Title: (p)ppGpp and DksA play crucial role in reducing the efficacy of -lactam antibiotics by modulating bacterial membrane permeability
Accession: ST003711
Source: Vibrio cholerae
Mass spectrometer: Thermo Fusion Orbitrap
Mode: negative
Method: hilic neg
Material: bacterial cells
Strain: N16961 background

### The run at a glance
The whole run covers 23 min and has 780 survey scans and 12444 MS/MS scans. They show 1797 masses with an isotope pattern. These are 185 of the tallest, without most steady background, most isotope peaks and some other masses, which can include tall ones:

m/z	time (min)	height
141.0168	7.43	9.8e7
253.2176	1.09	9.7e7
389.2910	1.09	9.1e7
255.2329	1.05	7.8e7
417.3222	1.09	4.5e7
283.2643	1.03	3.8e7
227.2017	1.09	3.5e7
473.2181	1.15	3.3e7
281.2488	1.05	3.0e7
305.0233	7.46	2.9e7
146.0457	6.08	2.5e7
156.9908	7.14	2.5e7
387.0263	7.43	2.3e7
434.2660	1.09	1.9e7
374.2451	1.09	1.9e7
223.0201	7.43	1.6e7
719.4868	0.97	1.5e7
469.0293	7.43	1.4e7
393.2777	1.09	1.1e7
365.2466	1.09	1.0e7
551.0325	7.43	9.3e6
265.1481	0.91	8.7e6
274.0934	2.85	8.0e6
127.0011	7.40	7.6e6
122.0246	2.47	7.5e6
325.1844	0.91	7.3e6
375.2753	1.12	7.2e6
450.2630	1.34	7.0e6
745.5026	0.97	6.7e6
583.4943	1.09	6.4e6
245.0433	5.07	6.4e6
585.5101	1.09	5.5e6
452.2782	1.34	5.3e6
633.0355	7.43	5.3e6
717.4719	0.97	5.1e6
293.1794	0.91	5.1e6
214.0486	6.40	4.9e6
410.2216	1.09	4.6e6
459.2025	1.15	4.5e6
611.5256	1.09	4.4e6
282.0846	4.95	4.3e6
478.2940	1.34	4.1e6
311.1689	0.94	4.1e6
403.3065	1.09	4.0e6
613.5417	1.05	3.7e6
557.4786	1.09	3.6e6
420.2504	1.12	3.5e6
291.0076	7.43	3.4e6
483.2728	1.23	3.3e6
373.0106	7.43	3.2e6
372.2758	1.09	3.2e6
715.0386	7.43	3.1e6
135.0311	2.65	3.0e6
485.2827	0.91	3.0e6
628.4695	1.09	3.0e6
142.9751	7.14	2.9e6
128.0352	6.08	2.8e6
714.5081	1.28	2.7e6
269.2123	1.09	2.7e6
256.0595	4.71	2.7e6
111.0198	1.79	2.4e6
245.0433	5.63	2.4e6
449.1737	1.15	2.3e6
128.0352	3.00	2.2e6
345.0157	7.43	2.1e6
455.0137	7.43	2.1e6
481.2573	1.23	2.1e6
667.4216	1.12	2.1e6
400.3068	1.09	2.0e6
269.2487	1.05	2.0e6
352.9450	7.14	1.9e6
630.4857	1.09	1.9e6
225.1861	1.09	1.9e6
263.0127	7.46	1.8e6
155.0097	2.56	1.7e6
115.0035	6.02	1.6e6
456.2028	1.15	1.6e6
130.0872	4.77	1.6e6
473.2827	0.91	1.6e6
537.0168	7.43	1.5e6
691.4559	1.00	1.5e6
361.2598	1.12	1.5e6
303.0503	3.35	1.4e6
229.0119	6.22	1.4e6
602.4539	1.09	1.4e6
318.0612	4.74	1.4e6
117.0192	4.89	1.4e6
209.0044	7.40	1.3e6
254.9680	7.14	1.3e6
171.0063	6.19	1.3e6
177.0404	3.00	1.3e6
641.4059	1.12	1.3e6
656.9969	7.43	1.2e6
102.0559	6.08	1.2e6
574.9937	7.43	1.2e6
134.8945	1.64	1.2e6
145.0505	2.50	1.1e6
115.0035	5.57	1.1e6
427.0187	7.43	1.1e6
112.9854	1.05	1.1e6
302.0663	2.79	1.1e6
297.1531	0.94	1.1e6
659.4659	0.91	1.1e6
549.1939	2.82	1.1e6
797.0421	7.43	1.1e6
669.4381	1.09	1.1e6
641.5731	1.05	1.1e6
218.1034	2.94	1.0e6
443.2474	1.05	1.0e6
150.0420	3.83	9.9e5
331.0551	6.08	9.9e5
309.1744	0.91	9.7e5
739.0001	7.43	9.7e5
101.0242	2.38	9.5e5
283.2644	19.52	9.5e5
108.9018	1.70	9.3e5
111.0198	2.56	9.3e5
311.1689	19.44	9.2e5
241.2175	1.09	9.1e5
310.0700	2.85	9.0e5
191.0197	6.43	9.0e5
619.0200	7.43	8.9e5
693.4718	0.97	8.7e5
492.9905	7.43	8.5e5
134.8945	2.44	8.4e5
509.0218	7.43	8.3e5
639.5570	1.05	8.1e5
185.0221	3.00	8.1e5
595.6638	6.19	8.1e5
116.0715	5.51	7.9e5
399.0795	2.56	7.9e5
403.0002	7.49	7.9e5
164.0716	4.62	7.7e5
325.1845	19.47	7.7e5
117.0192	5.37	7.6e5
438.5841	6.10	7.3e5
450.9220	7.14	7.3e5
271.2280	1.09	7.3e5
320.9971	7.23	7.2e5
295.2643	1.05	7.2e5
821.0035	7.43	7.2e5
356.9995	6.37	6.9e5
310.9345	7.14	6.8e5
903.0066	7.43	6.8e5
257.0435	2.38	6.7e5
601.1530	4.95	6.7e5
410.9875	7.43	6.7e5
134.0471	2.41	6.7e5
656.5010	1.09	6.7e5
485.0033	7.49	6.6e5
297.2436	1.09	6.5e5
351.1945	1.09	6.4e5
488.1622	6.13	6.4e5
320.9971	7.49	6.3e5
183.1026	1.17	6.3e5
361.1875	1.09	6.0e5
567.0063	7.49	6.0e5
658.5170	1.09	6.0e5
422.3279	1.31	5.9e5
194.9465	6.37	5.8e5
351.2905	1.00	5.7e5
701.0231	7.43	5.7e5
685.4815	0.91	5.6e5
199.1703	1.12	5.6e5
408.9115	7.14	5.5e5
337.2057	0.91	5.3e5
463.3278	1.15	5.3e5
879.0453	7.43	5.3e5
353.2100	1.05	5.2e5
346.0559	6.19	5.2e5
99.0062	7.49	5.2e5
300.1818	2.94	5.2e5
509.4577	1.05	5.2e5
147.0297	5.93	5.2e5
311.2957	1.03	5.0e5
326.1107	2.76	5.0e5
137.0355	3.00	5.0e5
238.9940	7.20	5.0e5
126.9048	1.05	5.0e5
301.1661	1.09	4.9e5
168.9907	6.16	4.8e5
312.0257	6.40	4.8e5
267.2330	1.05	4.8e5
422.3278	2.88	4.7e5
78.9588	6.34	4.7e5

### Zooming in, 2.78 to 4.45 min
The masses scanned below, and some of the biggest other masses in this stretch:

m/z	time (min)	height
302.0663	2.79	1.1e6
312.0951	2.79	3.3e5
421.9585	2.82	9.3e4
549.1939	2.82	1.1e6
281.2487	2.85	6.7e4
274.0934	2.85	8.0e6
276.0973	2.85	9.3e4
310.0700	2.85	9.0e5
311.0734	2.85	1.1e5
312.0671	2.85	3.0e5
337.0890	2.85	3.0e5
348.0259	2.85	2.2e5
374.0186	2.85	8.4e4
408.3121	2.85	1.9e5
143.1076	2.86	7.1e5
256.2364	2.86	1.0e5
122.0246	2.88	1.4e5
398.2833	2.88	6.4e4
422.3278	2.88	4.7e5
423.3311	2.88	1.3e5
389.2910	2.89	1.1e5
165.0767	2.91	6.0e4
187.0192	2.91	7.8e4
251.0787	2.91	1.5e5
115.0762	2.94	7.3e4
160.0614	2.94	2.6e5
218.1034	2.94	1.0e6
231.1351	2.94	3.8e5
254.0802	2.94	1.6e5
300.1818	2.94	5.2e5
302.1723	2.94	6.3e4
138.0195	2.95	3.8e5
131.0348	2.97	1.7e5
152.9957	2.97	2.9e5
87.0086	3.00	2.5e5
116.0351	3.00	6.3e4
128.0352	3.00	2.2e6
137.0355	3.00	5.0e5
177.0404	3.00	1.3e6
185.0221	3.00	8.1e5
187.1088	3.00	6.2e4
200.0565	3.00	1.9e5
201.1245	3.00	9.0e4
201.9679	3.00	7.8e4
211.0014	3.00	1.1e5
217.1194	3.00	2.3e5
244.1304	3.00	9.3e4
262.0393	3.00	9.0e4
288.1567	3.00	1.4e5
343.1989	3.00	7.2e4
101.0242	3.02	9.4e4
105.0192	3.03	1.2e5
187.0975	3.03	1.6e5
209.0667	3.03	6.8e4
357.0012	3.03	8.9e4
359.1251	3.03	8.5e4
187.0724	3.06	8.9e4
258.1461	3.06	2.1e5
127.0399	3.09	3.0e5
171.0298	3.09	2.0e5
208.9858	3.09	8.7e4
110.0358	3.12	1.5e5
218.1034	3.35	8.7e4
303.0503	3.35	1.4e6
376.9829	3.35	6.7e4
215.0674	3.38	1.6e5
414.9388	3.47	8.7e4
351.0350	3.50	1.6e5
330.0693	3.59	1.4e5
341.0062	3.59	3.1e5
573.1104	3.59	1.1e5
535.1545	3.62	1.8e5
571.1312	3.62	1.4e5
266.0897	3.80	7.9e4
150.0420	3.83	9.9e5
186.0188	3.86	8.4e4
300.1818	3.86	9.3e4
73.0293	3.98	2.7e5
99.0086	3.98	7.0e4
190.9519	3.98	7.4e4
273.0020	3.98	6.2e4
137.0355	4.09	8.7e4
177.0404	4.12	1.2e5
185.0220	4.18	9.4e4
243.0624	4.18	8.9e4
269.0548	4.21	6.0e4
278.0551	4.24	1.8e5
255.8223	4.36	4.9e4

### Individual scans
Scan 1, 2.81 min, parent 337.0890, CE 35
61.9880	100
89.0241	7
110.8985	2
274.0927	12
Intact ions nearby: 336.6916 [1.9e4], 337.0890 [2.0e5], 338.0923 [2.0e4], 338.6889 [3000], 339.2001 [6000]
Tentative composition C11H17N2O10-.
Fragment ions:
89.0241: C3H5O3-

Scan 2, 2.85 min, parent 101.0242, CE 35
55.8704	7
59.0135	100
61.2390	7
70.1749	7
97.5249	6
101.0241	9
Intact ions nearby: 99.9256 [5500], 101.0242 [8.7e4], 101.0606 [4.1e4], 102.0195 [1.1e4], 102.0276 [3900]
The ion is C4H5O3-. This scan alone may not settle the call.
Fragment ions:
59.0135: C2H3O2- (loss of C2H2O)
101.0241: precursor

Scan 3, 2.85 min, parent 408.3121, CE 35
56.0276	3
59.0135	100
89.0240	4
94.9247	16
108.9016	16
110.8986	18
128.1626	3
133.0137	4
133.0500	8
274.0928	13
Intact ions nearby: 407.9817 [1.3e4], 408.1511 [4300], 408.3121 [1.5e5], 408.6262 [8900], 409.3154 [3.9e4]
Tentative composition C24H42NO4-. This scan alone may not settle the call.
Fragment ions:
59.0135: C2H3O2-
89.0240: C3H5O3-
133.0500: C5H9O4-

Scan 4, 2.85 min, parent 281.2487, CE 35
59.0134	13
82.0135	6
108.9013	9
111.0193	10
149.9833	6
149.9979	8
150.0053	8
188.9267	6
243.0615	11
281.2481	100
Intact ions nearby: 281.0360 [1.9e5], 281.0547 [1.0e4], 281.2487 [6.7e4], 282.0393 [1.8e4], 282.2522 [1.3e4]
Tentative composition C18H33O2-. The spectrum may be mixed.

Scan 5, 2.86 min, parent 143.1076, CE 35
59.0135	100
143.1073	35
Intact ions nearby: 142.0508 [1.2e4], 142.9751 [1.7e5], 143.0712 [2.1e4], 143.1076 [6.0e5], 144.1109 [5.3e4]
C8H15O2-; most likely C8H16O2 as [M-H]-. No structure assigned. This scan alone may not settle the call.
Fragment ions:
59.0135: C2H3O2- (loss of C6H12)
143.1073: precursor
Chance of each structure for C8H16O2 [M-H]-:
22% Hexyl acetate, CCCCCCOC(C)=O
78% not listed

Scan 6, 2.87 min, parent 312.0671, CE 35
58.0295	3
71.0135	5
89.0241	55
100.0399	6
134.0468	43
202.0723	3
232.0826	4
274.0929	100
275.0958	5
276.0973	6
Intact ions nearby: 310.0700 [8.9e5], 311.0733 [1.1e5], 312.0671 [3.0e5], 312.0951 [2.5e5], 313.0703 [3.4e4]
C11H17ClNO7-; most likely C11H17NO7 as [M+Cl]-. No structure assigned. The selected precursor is its M+2 isotope peak.

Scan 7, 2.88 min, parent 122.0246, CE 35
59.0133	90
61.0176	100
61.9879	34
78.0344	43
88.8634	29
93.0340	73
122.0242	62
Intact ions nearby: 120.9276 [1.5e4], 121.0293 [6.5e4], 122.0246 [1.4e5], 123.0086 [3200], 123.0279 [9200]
Tentative composition C6H4NO2-. This scan alone may not settle the call.

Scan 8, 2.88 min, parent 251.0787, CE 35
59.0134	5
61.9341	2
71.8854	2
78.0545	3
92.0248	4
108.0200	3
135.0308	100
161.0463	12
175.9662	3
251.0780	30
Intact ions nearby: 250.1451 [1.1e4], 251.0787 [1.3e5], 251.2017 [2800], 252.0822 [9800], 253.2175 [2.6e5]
[M-H]- of C10H12N4O4, probably Deoxyinosine, O=c1[nH]cnc2c1ncn2C1CC(O)C(CO)O1.
Fragment ions:
59.0134: C2H3O2- (loss of C8H8N4O2)
92.0248: C4H2N3- (loss of C6H9NO4)
135.0308: C5H3N4O- (piece *n1cnc2c(=O)[nH]cnc21)
161.0463: C7H5N4O- (loss of C3H6O3)
251.0780: precursor
Chance of each structure for C10H12N4O4 [M-H]-:
77% Deoxyinosine, O=c1[nH]cnc2c1ncn2C1CC(O)C(CO)O1
23% not listed

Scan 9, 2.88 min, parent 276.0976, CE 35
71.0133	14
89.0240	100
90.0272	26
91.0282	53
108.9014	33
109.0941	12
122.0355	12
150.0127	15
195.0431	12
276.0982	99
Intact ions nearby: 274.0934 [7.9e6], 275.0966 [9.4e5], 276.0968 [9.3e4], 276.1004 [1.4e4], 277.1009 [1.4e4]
No annotation.

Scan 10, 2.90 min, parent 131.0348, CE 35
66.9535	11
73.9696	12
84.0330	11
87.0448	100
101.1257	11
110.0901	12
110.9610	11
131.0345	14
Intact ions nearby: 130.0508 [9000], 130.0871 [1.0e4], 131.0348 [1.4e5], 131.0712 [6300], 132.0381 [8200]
Tentative composition C5H7O4-.
Fragment ions:
87.0448: C4H7O2- (loss of CO2)
131.0345: precursor

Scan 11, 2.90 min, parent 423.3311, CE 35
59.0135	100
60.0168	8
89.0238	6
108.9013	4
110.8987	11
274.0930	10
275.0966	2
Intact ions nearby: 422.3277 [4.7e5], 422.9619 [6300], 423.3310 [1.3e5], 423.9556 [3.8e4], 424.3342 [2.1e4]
Tentative composition C25H44NO4-. The selected precursor is its M+1 isotope peak.

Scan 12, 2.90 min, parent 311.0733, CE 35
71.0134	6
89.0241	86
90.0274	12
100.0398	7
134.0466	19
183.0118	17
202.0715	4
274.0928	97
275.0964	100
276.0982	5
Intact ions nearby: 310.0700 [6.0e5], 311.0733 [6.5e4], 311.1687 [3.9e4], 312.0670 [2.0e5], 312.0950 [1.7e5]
C11H17ClNO7-; most likely C11H17NO7 as [M+Cl]-. No structure assigned. The selected precursor is its M+1 isotope peak.

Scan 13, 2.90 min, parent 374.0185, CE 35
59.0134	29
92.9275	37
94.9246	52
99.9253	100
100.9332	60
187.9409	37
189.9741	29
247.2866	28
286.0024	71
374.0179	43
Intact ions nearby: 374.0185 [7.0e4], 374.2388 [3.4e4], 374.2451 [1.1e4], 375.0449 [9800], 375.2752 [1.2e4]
Reads as inorganic or metal-containing ion.

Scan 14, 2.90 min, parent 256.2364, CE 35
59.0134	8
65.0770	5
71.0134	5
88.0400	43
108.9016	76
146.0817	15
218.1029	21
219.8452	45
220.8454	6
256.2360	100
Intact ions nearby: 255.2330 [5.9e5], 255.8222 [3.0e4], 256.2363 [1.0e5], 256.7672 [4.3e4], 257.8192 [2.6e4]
The ion is C16H31O2-. The selected precursor is its M+1 isotope peak.

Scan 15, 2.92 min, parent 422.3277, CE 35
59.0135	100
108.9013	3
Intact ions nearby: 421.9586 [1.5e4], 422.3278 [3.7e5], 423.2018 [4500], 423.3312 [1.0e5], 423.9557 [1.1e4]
Tentative composition C25H44NO4-. This scan alone may not settle the call.
Fragment ions:
59.0135: C2H3O2-

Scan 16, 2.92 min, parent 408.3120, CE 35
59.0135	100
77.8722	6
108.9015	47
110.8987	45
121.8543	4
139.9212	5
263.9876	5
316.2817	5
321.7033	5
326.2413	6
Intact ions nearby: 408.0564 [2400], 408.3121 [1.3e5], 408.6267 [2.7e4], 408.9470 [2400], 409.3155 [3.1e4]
Appears at about the same time as scan 15, and together they fit one molecule, C23H41NO2, as [M+CH3COO]- there and [M+HCOO]- here. That would make the ion C24H42NO4-.
Fragment ions:
59.0135: C2H3O2-

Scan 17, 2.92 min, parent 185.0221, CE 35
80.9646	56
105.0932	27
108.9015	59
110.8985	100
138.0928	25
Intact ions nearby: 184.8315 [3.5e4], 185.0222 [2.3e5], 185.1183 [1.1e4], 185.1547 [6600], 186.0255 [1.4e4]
Reads as inorganic or metal-containing ion.

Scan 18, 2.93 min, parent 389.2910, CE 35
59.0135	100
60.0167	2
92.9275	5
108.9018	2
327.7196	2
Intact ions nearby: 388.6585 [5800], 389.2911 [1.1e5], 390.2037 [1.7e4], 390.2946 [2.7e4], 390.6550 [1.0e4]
Tentative composition C21H41O6-.
Fragment ions:
59.0135: C2H3O2-

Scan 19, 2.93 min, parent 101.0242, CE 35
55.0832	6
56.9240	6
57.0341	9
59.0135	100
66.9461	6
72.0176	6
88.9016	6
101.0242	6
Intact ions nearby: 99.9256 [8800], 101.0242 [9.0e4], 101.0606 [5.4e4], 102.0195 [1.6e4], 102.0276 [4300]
Tentative composition C4H5O3-.
Fragment ions:
57.0341: C3H5O- (loss of CO2)
59.0135: C2H3O2- (loss of C2H2O)
101.0242: precursor

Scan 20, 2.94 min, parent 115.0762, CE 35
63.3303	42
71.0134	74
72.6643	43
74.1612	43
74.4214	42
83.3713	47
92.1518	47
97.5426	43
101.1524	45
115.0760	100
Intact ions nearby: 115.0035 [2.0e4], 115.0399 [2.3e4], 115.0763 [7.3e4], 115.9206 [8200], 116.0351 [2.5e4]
The ion is C6H11O2-. This scan alone may not settle the call. Some main peaks are unassigned, so the spectrum may be mixed.

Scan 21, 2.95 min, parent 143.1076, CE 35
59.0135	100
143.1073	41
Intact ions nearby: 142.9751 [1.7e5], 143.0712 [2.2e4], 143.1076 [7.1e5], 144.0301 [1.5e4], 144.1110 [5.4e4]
C8H15O2-; most likely C8H16O2 as [M-H]-. No structure assigned.
Fragment ions:
59.0135: C2H3O2- (loss of C6H12)
143.1073: precursor
Chance of each structure for C8H16O2 [M-H]-:
25% Hexyl acetate, CCCCCCOC(C)=O
75% not listed

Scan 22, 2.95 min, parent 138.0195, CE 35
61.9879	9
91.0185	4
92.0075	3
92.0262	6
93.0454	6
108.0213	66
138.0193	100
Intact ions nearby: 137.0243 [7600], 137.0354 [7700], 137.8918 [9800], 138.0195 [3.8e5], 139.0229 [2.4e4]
The ion is C6H4NO3-.

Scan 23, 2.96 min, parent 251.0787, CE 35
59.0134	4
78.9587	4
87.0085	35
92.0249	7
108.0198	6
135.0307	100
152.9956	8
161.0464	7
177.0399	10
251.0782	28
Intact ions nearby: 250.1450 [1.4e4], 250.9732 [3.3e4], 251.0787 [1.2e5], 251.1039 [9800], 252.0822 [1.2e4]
The ion is C10H11N4O4-.
Fragment ions:
59.0134: C2H3O2- (loss of C8H8N4O2)
87.0085: C3H3O3- (loss of C7H8N4O)
92.0249: C4H2N3- (loss of C6H9NO4)
108.0198: C4H2N3O- (loss of C6H9NO3)
135.0307: C5H3N4O- (loss of C5H8O3)
161.0464: C7H5N4O- (loss of C3H6O3)
251.0782: precursor

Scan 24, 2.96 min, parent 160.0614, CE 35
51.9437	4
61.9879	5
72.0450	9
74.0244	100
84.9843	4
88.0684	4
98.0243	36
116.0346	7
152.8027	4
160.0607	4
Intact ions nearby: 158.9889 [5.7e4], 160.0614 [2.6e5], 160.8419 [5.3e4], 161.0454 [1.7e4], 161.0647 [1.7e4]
C6H10NO4-; most likely C6H11NO4 as [M-H]-. No structure assigned.
Fragment ions:
72.0450: C3H6NO- (loss of C3H4O3)
74.0244: C2H4NO2- (loss of C4H6O2)
98.0243: C4H4NO2- (loss of C2H6O2)
116.0346: C4H6NO3- (loss of C2H4O)
160.0607: precursor
Chance of each structure for C6H11NO4 [M-H]-:
26% N-acetyl-threonine, CC(=O)NC(C(=O)O)C(C)O
5% 3-hydroxybutyroyl glycine, CC(O)CC(=O)NCC(=O)O
69% not listed

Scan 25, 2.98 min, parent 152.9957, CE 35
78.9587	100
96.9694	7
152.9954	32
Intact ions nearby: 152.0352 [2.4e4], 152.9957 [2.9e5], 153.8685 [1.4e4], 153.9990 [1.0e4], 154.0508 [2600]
The ion is C3H6O5P-. Likely class: Organic phosphoric acids and derivatives.
Fragment ions:
78.9587: O3P- (loss of C3H6O2)
96.9694: H2O4P- (loss of C3H4O)
152.9954: precursor

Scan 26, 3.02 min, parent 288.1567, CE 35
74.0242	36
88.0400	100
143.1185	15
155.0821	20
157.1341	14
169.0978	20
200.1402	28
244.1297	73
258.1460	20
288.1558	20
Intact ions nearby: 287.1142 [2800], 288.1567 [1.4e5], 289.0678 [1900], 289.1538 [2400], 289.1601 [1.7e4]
C12H22N3O5-; most likely C12H23N3O5 as [M-H]-. No structure assigned.
Fragment ions:
74.0242: C2H4NO2-
88.0400: C3H6NO2-
143.1185: C7H15N2O- (loss of C5H7NO4)
155.0821: C7H11N2O2- (loss of C5H11NO3)
157.1341: C8H17N2O- (loss of C4H5NO4)
169.0978: C8H13N2O2- (loss of C4H9NO3)
200.1402: C9H18N3O2- (loss of C3H4O3)
244.1297: C10H18N3O4- (loss of C2H4O)
258.1460: C11H20N3O4- (loss of CH2O)
288.1558: precursor

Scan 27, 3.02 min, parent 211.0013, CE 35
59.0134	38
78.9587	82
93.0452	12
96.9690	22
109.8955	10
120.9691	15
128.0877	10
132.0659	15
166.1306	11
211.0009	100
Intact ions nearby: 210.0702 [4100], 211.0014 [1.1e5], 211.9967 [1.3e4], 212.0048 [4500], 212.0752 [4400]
C5H8O7P-; most likely C5H9O7P as [M-H]-. No structure assigned.
Fragment ions:
59.0134: C2H3O2- (loss of C3H5O5P)
78.9587: O3P- (loss of C5H8O4)
96.9690: H2O4P- (loss of C5H6O3)
120.9691: C2H2O4P- (loss of C3H6O3)
211.0009: precursor
Chance of each structure for C5H9O7P [M-H]-:
15% O=P1(O)OC2OCC(O)C(O)C2O1
14% O=P1(O)OC2OC(CO)C(O)C2O1
71% not listed

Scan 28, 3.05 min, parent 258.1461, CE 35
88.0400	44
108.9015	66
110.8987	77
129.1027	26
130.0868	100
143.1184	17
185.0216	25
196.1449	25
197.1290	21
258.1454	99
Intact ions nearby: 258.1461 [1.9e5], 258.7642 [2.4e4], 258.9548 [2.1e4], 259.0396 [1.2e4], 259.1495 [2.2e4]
C11H20N3O4-; most likely C11H21N3O4 as [M-H]-. No structure assigned. Likely class: Carboxylic acids and derivatives.
Fragment ions:
88.0400: C3H6NO2- (loss of C8H14N2O2)
129.1027: C6H13N2O- (loss of C5H7NO3)
130.0868: C6H12NO2- (loss of C5H8N2O2)
143.1184: C7H15N2O- (loss of C4H5NO3)
196.1449: C10H18N3O- (loss of CH2O3)
197.1290: C10H17N2O2- (loss of CH3NO2)
258.1454: precursor

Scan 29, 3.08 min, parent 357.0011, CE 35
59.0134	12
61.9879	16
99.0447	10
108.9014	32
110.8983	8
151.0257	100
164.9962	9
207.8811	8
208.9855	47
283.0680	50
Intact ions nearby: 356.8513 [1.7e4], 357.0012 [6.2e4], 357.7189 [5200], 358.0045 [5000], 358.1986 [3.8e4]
Unassigned.

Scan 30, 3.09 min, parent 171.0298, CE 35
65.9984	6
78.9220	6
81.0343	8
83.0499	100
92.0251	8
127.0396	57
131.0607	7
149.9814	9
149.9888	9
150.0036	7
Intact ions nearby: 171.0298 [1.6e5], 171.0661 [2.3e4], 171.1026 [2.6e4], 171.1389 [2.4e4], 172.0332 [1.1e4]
C7H7O5-; most likely C7H8O5 as [M-H]-. No structure assigned.
Fragment ions:
81.0343: C5H5O- (loss of C2H2O4)
83.0499: C5H7O- (loss of C2O4)
127.0396: C6H7O3- (loss of CO2)
Chance of each structure for C7H8O5 [M-H]-:
13% 2-oxohept-4-enedioate, O=C(O)CC=CCC(=O)C(=O)O
9% 2-methylidene-3-oxohexanedioic acid, C=C(C(=O)O)C(=O)CCC(=O)O
78% not listed

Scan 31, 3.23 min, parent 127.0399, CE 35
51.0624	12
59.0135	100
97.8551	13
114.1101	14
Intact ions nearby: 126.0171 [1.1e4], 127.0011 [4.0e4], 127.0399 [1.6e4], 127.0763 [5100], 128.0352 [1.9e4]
The ion is C6H7O3-.
Fragment ions:
59.0135: C2H3O2- (loss of C4H4O)

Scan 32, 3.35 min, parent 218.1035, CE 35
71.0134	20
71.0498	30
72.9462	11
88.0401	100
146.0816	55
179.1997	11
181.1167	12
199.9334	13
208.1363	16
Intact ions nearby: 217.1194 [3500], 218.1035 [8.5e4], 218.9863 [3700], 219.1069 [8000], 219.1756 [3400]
The ion is C9H16NO5-.
Fragment ions:
71.0134: C3H3O2- (loss of C6H13NO3)
71.0498: C4H7O- (loss of C5H9NO4)
88.0401: C3H6NO2- (loss of C6H10O3)
146.0816: C6H12NO3- (loss of C3H4O2)

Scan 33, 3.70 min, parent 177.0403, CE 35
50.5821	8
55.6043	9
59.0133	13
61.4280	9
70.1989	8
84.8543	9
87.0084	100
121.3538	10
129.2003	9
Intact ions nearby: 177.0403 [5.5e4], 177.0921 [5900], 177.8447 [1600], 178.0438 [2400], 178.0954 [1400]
The ion is C6H9O6-.
Fragment ions:
59.0133: C2H3O2- (loss of C4H6O4)
87.0084: C3H3O3- (loss of C3H6O3)

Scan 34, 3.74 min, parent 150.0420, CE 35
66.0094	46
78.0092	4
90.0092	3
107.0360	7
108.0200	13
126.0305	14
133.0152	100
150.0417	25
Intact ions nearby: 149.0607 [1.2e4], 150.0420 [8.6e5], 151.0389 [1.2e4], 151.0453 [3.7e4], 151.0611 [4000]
Neutral formula C5H5N5O ([M-H]-); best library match guanine, SMILES Nc1nc2nc[nH]c2c(=O)[nH]1. Stereochemistry is not determined.
Fragment ions:
78.0092: C3N3- (loss of C2H4N2O)
90.0092: C4N3- (loss of CH4N2O)
107.0360: C4H3N4- (loss of HNCO)
108.0200: C4H2N3O- (loss of CH2N2)
150.0417: precursor

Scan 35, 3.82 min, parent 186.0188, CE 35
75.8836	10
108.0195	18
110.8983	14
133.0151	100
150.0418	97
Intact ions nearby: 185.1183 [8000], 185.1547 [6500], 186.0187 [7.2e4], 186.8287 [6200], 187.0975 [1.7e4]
Appears at about the same time as scan 34, and together they fit one molecule, C5H5N5O, as [M-H]- there and [M+Cl]- here. That would make the ion C5H5ClN5O-.
Fragment ions:
108.0195: C4H2N3O- (loss of CH3ClN2)
150.0418: C5H4N5O- (loss of HCl)
Chance of each structure for C5H5N5O [M+Cl]-:
35% guanine, Nc1nc(O)c2[nH]cnc2n1
65% not listed

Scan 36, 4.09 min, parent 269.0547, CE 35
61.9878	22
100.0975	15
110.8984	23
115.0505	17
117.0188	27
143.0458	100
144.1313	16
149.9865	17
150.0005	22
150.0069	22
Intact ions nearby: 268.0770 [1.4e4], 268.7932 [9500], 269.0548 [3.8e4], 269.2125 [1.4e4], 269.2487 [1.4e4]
The ion is C8H14ClN2O6-. This ion alone may not settle the call.
Fragment ions:
115.0505: C4H7N2O2- (loss of C4H7ClO4)
117.0188: C4H5O4- (loss of C4H9ClN2O2)
143.0458: C5H7N2O3- (loss of C3H7ClO3)

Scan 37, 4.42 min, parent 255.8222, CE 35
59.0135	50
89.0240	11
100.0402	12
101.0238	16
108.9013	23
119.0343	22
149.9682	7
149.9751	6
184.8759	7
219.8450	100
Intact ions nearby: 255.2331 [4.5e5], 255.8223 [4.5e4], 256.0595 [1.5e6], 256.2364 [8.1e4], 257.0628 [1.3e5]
Reads as inorganic or metal-containing ion. This scan alone may not settle the call. The spectrum may be mixed.

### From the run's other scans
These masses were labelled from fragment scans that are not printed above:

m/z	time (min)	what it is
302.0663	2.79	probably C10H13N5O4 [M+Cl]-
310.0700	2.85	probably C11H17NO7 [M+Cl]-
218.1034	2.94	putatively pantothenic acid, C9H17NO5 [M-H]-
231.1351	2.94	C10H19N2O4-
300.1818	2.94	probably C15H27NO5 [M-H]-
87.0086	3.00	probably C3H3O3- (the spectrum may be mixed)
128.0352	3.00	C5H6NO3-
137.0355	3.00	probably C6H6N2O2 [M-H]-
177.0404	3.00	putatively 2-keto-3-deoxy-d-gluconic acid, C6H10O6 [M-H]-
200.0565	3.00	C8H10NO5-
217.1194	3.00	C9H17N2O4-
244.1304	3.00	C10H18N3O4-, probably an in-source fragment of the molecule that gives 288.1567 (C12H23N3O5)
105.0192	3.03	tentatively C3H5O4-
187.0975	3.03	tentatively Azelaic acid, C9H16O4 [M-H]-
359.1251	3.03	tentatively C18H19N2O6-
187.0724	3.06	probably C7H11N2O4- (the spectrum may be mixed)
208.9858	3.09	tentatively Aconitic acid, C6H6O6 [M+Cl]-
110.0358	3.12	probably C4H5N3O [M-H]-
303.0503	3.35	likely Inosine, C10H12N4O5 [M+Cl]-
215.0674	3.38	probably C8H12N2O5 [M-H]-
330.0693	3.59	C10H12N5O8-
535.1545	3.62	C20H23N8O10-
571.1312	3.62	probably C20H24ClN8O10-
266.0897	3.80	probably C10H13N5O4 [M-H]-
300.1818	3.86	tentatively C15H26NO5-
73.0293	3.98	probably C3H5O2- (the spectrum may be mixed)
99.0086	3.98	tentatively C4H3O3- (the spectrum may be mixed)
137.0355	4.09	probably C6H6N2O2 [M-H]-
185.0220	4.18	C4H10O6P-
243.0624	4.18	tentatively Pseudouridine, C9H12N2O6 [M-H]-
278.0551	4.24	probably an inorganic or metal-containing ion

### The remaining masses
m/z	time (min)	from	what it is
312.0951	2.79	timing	probably [M+HCOO]- of the molecule that gives 302.0663 (C10H13N5O4)
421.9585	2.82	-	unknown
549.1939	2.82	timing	probably [2M-H]- of the molecule that gives 310.0700 (C11H17NO7)
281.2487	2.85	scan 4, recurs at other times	tentatively C18H33O2- (the spectrum may be mixed) (perhaps background, or a peak's tail)
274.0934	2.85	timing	probably [M-H]- of the molecule that gives 310.0700 (C11H17NO7)
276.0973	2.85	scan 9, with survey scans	probably an isotope peak of 274.0934
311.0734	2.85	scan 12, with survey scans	probably an isotope peak of 310.0700
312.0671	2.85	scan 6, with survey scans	probably an isotope peak of 310.0700
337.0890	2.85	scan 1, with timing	probably [M+NO3]- of the molecule that gives 310.0700 (C11H17NO7)
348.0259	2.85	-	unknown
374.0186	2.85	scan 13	probably an inorganic or metal-containing ion
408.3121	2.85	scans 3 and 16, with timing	probably [M+HCOO]- of the molecule that gives 422.3278 (tentatively C23H41NO2)
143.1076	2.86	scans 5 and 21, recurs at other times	probably C8H16O2 [M-H]- (perhaps background, or a peak's tail)
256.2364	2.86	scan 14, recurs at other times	perhaps an isotope peak of C16H31O2- (perhaps background, or a peak's tail)
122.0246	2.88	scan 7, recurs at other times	tentatively C6H4NO2- (perhaps background, or a peak's tail)
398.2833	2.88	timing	probably [M+Cl]- of the molecule that gives 422.3278 (tentatively C23H41NO2)
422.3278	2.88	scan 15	tentatively C25H44NO4-, which with 408.3121 and 398.2833 fits [M+CH3COO]- of C23H41NO2
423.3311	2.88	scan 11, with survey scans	probably an isotope peak of 422.3278
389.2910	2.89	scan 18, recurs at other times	tentatively C21H41O6- (perhaps background, or a peak's tail)
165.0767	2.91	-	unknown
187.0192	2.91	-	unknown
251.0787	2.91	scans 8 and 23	likely Deoxyinosine, C10H12N4O4 [M-H]-
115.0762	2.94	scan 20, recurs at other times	probably C6H11O2- (the spectrum may be mixed) (perhaps background, or a peak's tail)
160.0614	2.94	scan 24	probably C6H11NO4 [M-H]-
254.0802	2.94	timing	probably [M+Cl]- of the molecule that gives 218.1034 (putatively pantothenic acid)
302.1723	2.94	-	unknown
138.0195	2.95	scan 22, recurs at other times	probably C6H4NO3- (perhaps background, or a peak's tail)
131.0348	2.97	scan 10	tentatively C5H7O4-
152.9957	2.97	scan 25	C3H6O5P-
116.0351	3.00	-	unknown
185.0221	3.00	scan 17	probably an inorganic or metal-containing ion
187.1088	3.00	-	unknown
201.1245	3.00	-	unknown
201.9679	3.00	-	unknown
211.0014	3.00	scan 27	probably C5H9O7P [M-H]-
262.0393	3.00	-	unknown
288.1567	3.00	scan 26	probably C12H23N3O5 [M-H]-
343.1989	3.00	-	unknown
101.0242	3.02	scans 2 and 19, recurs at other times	probably C4H5O3- (perhaps background, or a peak's tail)
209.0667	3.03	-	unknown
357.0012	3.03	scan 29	unknown
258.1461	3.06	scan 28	probably C11H21N3O4 [M-H]-
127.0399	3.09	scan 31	C6H7O3-
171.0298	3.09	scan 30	probably C7H8O5 [M-H]-
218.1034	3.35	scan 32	C9H16NO5-
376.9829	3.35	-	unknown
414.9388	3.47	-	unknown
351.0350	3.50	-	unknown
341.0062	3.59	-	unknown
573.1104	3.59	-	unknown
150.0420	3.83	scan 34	putatively guanine, C5H5N5O [M-H]-
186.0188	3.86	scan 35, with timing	probably [M+Cl]- of the molecule that gives 150.0420 (putatively guanine)
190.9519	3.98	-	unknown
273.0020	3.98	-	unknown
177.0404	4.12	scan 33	C6H9O6-
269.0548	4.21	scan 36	probably C8H14ClN2O6-
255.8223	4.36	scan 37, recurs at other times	probably an inorganic or metal-containing ion (perhaps background, or a peak's tail)

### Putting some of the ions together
- At 2.79 min, 2 masses probably come from one molecule, C10H13N5O4: 302.0663 [M+Cl]- and 312.0951 [M+HCOO]-.
- At 2.85 min, 4 masses probably come from one molecule, C11H17NO7: 310.0700 [M+Cl]-, 274.0934 [M-H]-, 337.0890 [M+NO3]- and 549.1939 [2M-H]-.
- At 2.88 min, 3 masses probably come from one molecule, C23H41NO2: 422.3278 [M+CH3COO]-, 408.3121 [M+HCOO]- and 398.2833 [M+Cl]-.
- At 2.94 min, 2 masses probably come from one molecule, putatively pantothenic acid (C9H17NO5): 218.1034 [M-H]- and 254.0802 [M+Cl]-.
- At 3.00 min, 2 masses probably come from one molecule, C12H23N3O5: 288.1567 [M-H]- and 244.1304 fragment.
- At 3.83 min, 2 masses probably come from one molecule, putatively guanine (C5H5N5O): 150.0420 [M-H]- and 186.0188 [M+Cl]-.